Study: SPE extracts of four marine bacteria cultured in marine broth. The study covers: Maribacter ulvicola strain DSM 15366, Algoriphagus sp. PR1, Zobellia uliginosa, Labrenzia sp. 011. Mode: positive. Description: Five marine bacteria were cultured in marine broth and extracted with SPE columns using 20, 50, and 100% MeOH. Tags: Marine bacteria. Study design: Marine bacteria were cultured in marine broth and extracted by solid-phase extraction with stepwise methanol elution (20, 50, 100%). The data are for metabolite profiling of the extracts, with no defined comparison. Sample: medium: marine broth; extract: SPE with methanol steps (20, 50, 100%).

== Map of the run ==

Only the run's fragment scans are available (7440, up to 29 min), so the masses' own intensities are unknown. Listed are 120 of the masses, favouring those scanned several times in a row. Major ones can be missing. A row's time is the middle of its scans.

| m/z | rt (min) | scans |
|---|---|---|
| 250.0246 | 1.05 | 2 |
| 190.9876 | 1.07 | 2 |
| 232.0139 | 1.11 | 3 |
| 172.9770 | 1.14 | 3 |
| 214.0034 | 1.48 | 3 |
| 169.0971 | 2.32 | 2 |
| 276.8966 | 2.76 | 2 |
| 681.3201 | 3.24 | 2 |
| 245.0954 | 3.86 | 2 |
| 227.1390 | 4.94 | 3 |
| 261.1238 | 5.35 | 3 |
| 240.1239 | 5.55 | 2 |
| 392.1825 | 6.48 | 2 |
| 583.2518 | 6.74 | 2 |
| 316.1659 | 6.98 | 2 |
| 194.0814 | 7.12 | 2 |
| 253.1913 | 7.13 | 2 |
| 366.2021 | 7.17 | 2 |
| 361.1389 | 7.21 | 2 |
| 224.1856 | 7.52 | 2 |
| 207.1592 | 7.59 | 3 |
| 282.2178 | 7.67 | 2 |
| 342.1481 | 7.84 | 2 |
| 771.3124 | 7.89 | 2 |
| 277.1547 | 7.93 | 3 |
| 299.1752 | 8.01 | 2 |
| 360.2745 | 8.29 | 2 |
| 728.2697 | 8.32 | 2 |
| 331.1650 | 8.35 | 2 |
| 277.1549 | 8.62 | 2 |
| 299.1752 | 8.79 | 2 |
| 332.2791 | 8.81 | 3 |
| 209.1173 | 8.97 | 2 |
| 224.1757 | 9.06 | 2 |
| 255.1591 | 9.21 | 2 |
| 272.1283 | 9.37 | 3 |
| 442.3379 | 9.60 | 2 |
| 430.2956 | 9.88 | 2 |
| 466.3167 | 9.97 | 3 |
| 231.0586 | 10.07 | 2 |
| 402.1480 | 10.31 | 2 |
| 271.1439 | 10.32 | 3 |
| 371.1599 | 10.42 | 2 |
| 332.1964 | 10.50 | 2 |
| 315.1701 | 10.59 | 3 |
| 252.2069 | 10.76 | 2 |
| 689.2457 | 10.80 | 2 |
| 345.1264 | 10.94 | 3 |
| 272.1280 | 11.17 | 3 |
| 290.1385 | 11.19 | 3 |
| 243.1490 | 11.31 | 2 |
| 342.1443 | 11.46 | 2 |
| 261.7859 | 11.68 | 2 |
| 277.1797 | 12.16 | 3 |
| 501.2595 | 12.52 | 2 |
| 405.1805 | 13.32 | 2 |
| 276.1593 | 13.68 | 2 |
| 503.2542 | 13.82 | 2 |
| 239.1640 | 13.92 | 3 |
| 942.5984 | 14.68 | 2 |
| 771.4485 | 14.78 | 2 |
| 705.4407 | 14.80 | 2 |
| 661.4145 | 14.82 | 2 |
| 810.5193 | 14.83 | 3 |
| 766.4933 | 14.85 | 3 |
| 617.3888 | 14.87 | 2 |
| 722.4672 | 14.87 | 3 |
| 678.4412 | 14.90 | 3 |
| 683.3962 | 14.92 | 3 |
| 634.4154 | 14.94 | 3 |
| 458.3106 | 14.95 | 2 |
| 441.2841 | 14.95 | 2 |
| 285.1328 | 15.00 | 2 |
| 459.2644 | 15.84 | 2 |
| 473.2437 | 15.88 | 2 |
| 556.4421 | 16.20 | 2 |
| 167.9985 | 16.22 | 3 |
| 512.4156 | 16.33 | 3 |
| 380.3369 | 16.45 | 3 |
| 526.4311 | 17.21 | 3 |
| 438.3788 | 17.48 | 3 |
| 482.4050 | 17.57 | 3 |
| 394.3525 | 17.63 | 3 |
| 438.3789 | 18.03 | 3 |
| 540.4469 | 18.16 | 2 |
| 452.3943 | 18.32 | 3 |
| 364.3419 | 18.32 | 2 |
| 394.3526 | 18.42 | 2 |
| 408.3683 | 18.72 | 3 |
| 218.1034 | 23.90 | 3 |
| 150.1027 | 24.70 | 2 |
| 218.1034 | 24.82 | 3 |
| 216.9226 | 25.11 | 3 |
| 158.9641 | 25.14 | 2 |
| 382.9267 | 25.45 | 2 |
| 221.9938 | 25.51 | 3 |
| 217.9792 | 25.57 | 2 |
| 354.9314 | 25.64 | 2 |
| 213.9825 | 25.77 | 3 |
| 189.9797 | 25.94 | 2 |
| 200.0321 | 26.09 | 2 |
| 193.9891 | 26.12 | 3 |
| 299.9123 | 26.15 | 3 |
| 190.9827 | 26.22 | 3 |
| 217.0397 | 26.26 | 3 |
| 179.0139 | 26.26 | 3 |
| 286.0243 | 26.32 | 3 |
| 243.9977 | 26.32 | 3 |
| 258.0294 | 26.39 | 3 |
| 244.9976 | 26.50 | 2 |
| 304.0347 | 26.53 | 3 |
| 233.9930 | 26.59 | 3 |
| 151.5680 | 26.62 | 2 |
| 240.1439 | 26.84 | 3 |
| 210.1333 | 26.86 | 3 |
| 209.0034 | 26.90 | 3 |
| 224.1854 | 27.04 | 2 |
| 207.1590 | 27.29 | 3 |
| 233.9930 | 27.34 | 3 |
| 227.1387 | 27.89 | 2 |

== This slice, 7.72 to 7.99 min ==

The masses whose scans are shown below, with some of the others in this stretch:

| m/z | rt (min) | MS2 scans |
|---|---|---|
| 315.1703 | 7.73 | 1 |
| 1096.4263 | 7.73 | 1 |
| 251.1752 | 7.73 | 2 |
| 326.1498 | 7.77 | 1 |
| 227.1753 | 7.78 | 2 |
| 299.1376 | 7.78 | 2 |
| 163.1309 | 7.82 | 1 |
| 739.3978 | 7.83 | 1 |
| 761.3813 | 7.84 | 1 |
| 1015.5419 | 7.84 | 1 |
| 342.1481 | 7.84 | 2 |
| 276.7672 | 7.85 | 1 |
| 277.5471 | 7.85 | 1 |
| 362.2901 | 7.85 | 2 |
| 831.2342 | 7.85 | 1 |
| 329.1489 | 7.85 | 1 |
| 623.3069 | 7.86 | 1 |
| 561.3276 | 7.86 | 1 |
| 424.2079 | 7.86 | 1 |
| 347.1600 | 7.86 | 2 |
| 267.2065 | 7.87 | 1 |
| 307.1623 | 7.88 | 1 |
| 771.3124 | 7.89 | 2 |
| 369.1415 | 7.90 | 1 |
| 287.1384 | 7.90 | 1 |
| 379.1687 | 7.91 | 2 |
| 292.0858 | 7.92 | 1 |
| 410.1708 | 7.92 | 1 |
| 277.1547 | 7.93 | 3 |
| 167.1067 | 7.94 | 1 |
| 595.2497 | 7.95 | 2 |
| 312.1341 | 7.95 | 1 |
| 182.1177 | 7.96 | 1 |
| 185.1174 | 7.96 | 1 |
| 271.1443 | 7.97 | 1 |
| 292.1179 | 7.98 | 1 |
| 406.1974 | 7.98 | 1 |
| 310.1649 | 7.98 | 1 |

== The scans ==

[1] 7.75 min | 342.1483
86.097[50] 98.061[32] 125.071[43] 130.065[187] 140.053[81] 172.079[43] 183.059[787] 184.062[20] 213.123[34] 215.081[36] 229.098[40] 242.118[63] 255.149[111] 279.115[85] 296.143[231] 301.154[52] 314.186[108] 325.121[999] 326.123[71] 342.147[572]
Ion C15H24N3O4S+, likely [M+H]+ of C15H23N3O4S; structure open. Likely class: Carboxylic acids and derivatives.
Fragment ions:
- m/z 86.097 C5H12N+
- m/z 125.071 C6H9N2O+
- m/z 130.065 C9H8N+
- m/z 140.053 C7H10NS+
- m/z 172.079 C8H14NOS+
- m/z 183.059 C8H11N2OS+
- m/z 279.115 C14H19N2O2S+ (loss of CH5NO2)
- m/z 296.143 C14H22N3O2S+ (loss of CH2O2)
- m/z 325.121 C15H21N2O4S+ (loss of NH3)
- m/z 342.147 C15H24N3O4S+ (precursor)

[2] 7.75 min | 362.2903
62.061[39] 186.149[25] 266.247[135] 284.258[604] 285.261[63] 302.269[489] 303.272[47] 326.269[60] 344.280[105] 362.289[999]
Ion C19H40NO5+, likely [M+H]+ of C19H39NO5; structure open.
Fragment ions:
- m/z 62.061 C2H8NO+
- m/z 186.149 C10H20NO2+
- m/z 266.247 C17H32NO+
- m/z 284.258 C17H34NO2+ (loss of C2H6O3)
- m/z 302.269 C17H36NO3+ (loss of C2H4O2)
- m/z 326.269 C19H36NO3+ (loss of 2 H2O)
- m/z 344.280 C19H38NO4+ (loss of H2O)
- m/z 362.289 C19H40NO5+ (precursor)

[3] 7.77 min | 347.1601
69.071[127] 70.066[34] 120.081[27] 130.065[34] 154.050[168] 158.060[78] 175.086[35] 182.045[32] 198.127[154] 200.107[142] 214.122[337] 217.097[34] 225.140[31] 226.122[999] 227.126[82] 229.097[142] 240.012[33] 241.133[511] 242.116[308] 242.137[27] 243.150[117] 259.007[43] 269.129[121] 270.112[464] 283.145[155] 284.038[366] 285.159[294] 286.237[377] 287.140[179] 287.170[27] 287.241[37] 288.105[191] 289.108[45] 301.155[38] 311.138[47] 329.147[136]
Ion C18H23N2O5+, likely [M+H]+ of C18H22N2O5; structure open. Likely class: Carboxylic acids and derivatives.
Fragment ions:
- m/z 69.071 C5H9+
- m/z 154.050 C7H8NO3+
- m/z 158.060 C10H8NO+
- m/z 198.127 C14H16N+
- m/z 200.107 C13H14NO+
- m/z 214.122 C14H16NO+
- m/z 226.122 C15H16NO+
- m/z 229.097 C13H13N2O2+
- m/z 241.133 C15H17N2O+
- m/z 242.116 C12H18O5+•
- m/z 243.150 C15H19N2O+
- m/z 269.129 C16H17N2O2+ (loss of C2H6O3)
- m/z 270.112 C16H16NO3+ (loss of C2H7NO2)
- m/z 283.145 C17H19N2O2+ (loss of CH2O2 + H2O)
- m/z 285.159 C17H21N2O2+ (loss of CH2O3)
- m/z 287.140 C16H19N2O3+ (loss of C2H4O2)
- m/z 311.138 C18H19N2O3+ (loss of 2 H2O)

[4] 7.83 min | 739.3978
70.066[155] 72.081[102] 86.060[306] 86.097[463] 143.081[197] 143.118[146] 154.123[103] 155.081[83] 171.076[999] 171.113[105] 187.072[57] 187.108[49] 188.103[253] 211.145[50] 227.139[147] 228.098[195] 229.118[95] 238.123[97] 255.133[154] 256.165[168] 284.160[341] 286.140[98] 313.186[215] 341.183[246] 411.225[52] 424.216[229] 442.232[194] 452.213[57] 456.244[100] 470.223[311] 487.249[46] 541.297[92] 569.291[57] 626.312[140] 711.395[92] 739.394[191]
Fragments with one fitting formula: 171.076 C7H11N2O3+, 154.123 C9H16NO+, 143.081 C6H11N2O2+, 86.097 C5H12N+, 86.060 C4H8NO+, 72.081 C4H10N+, 70.066 C4H8N+. Commonly read as 86.097 (leucine or isoleucine immonium), 70.066 (proline immonium), though other structures fit.

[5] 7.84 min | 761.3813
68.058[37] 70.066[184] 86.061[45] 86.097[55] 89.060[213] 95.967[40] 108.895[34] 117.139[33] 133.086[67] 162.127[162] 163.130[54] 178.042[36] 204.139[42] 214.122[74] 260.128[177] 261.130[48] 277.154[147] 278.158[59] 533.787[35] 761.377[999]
Fragments with one fitting formula: 162.127 C11H16N+, 133.086 C6H13O3+, 117.139 C6H17N2+, 89.060 C4H9O2+, 86.097 C5H12N+, 86.061 C4H8NO+, 70.066 C4H8N+. Commonly read as 133.086 (polyethylene glycol unit), 89.060 (polyethylene glycol unit), 86.097 (leucine or isoleucine immonium), though other structures fit.

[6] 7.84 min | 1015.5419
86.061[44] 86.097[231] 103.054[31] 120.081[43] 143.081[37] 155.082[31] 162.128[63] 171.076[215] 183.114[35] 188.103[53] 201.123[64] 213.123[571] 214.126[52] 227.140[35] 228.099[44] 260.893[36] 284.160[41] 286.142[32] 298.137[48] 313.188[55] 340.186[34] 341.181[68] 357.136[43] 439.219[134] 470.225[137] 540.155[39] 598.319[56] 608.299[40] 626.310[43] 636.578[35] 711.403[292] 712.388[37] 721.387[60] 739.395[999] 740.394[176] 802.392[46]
Fragments with one fitting formula: 171.076 C7H11N2O3+, 162.128 C11H16N+, 86.097 C5H12N+. Commonly read as 86.097 (leucine or isoleucine immonium), though other structures fit.

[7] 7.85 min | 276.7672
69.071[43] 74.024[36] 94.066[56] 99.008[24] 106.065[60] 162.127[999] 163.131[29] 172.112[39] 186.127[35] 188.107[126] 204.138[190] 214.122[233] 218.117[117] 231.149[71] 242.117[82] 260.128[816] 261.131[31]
No confident match or formula.

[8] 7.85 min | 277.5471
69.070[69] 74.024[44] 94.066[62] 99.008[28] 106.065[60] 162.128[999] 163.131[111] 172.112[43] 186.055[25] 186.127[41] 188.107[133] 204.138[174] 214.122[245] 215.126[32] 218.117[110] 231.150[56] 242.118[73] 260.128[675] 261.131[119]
Fragments with one fitting formula: 69.070 C5H9+.

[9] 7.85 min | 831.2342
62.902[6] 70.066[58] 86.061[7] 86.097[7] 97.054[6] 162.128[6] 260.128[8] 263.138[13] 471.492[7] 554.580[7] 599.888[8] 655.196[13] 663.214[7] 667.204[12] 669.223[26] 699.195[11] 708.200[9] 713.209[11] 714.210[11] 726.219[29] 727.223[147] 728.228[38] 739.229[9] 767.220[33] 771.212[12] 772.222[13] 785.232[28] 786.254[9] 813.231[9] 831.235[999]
Ion C40H39N4O16+, likely [M+H]+ of C40H38N4O16; structure open.

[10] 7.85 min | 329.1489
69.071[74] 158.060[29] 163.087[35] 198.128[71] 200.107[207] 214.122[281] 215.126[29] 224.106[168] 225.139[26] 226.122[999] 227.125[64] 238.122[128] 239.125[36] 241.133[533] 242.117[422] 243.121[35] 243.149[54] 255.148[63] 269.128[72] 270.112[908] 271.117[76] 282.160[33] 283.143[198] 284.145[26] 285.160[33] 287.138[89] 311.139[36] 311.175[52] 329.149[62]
Comes out with scan 3, and together they fit one molecule, C18H22N2O5, as [M+H]+ there and [M+H-H2O]+ here. So this ion is probably C18H21N2O4+.
Fragment ions:
- m/z 69.071 C5H9+
- m/z 198.128 C14H16N+
- m/z 200.107 C13H14NO+
- m/z 214.122 C14H16NO+
- m/z 224.106 C15H14NO+
- m/z 226.122 C15H16NO+
- m/z 238.122 C16H16NO+ (loss of C2H5NO3)
- m/z 241.133 C15H17N2O+ (loss of C3H4O3)
- m/z 242.117 C15H16NO2+ (loss of C3H5NO2)
- m/z 243.149 C15H19N2O+ (loss of C3H2O3)
- m/z 255.148 C16H19N2O+ (loss of C2H2O3)
- m/z 269.128 C16H17N2O2+ (loss of C2H4O2)
- m/z 270.112 C16H16NO3+ (loss of C2H5NO)
- m/z 283.143 C17H19N2O2+ (loss of CH2O2)
- m/z 287.138 C16H19N2O3+ (loss of C2H2O)
- m/z 329.149 C18H21N2O4+ (precursor)

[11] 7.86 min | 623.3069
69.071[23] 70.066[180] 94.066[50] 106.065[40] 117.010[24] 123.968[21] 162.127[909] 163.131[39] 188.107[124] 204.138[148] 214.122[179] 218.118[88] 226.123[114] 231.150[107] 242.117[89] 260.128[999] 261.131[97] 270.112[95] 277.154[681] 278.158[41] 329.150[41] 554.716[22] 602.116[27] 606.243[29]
Fragments with one fitting formula: 162.127 C11H16N+, 70.066 C4H8N+. Commonly read as 70.066 (proline immonium), though other structures fit.

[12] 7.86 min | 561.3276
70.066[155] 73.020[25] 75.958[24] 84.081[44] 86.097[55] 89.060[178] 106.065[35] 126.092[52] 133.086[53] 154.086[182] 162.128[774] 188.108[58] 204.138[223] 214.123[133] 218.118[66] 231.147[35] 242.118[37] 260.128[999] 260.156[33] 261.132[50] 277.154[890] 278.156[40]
Fragments with one fitting formula: 162.128 C11H16N+, 154.086 C8H12NO2+, 133.086 C6H13O3+, 126.092 C7H12NO+, 89.060 C4H9O2+, 86.097 C5H12N+, 70.066 C4H8N+. Commonly read as 89.060 (polyethylene glycol unit), 70.066 (proline immonium), though other structures fit.

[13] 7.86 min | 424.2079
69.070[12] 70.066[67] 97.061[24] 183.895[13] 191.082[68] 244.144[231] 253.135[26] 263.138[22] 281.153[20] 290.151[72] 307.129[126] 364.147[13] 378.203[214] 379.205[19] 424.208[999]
Best ion formula, uncertain: C20H30N3O7+.
Ranked candidates:
- CC(OCc1ccccc1)C(NC(=O)OC(C)(C)C)C(=O)ON1C(=O)CCC1=O as [M+NH4]+, p=0.07
- CCC(C(=O)O)N1CCOCCN(C(CC)C(=O)O)Cc2nc(ccc2C(=O)O)C1 as [M+H]+, p=0.05
- none of these, p=0.88
Fragment ions:
- m/z 69.070 C5H9+
- m/z 70.066 C4H8N+
- m/z 191.082 C10H11N2O2+
- m/z 244.144 C14H18N3O+
- m/z 263.138 C14H19N2O3+
- m/z 281.153 C19H21O2+
- m/z 290.151 C15H20N3O3+
- m/z 307.129 C15H19N2O5+
- m/z 378.203 C19H28N3O5+ (loss of CH2O2)
- m/z 424.208 C20H30N3O7+ (precursor)

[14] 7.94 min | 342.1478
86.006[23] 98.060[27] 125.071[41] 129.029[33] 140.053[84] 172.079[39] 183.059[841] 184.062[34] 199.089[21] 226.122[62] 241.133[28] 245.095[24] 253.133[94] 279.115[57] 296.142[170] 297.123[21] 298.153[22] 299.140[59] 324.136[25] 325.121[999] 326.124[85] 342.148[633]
Ion C15H24N3O4S+, likely [M+H]+ of C15H23N3O4S; structure open. Likely class: Carboxylic acids and derivatives.
Fragment ions:
- m/z 125.071 C6H9N2O+
- m/z 140.053 C7H10NS+
- m/z 183.059 C8H11N2OS+
- m/z 226.122 C7H20N3O3S+
- m/z 279.115 C14H19N2O2S+ (loss of CH5NO2)
- m/z 296.142 C14H22N3O2S+ (loss of CH2O2)
- m/z 325.121 C15H21N2O4S+ (loss of NH3)
- m/z 342.148 C15H24N3O4S+ (precursor)

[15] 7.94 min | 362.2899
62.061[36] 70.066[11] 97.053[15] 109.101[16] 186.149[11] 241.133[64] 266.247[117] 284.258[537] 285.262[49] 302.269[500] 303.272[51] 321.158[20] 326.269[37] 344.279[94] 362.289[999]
Ion C19H40NO5+, likely [M+H]+ of C19H39NO5; structure open.
Fragment ions:
- m/z 62.061 C2H8NO+
- m/z 266.247 C17H32NO+
- m/z 284.258 C17H34NO2+ (loss of C2H6O3)
- m/z 302.269 C17H36NO3+ (loss of C2H4O2)
- m/z 326.269 C19H36NO3+ (loss of 2 H2O)
- m/z 344.279 C19H38NO4+ (loss of H2O)
- m/z 362.289 C19H40NO5+ (precursor)

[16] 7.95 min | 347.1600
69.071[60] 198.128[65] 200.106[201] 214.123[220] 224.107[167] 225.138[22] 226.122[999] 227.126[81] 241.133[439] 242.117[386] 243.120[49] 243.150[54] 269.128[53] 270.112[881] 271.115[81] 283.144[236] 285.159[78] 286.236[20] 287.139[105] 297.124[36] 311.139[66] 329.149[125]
Ion C18H23N2O5+, likely [M+H]+ of C18H22N2O5; structure open. Likely class: Carboxylic acids and derivatives.
Fragment ions:
- m/z 69.071 C5H9+
- m/z 198.128 C14H16N+
- m/z 200.106 C13H14NO+
- m/z 214.123 C14H16NO+
- m/z 224.107 C15H14NO+
- m/z 226.122 C15H16NO+
- m/z 241.133 C15H17N2O+
- m/z 242.117 C15H16NO2+
- m/z 243.150 C15H19N2O+
- m/z 269.128 C16H17N2O2+ (loss of C2H6O3)
- m/z 270.112 C16H16NO3+ (loss of C2H7NO2)
- m/z 283.144 C17H19N2O2+ (loss of CH2O2 + H2O)
- m/z 285.159 C17H21N2O2+ (loss of CH2O3)
- m/z 287.139 C16H19N2O3+ (loss of C2H4O2)
- m/z 311.139 C18H19N2O3+ (loss of 2 H2O)
- m/z 329.149 C18H21N2O4+ (loss of H2O)

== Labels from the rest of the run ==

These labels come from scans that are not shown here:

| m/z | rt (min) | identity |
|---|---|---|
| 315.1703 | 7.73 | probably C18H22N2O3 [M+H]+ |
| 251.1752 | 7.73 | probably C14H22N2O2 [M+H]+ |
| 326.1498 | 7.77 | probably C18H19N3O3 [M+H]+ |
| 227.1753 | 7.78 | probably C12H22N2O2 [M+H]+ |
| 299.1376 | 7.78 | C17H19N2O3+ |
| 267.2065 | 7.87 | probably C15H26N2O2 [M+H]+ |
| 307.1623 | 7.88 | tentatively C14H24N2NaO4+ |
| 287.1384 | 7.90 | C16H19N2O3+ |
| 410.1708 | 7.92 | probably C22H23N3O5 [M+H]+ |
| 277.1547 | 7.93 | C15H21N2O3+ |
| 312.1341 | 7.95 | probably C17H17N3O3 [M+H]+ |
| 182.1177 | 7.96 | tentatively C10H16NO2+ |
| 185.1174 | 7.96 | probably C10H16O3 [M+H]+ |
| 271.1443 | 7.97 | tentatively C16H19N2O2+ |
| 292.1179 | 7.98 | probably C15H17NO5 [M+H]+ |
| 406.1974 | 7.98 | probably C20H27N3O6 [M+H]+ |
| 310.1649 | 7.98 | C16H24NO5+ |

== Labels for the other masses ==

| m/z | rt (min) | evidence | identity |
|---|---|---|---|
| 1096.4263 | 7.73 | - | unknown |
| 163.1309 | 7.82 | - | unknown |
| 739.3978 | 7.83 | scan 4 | unknown |
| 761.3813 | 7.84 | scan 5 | unknown |
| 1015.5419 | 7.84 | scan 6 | unknown |
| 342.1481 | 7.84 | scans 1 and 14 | probably C15H23N3O4S [M+H]+ |
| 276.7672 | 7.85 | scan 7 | unknown |
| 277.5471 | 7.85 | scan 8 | unknown |
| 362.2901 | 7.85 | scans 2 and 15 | probably C19H39NO5 [M+H]+ |
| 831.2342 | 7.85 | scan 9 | probably C40H38N4O16 [M+H]+ |
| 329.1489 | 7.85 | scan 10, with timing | probably [M+H-H2O]+ of the molecule that gives 347.1600 (C18H22N2O5) |
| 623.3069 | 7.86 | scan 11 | unknown |
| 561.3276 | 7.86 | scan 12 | unknown |
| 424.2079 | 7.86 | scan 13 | tentatively C20H30N3O7+ |
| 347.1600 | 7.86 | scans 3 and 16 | probably C18H22N2O5 [M+H]+ |
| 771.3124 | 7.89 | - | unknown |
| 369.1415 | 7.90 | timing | probably [M+Na]+ of the molecule that gives 347.1600 (C18H22N2O5) |
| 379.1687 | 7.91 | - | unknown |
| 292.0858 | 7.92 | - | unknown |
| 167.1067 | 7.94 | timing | probably [M+H-H2O]+ of the molecule that gives 185.1174 (C10H16O3) |
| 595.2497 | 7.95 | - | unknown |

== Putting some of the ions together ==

- At 7.86 min, 3 masses probably come from one molecule, C18H22N2O5: 347.1600 [M+H]+, 369.1415 [M+Na]+ and 329.1489 [M+H-H2O]+.
- At 7.96 min, 2 masses probably come from one molecule, C10H16O3: 185.1174 [M+H]+ and 167.1067 [M+H-H2O]+.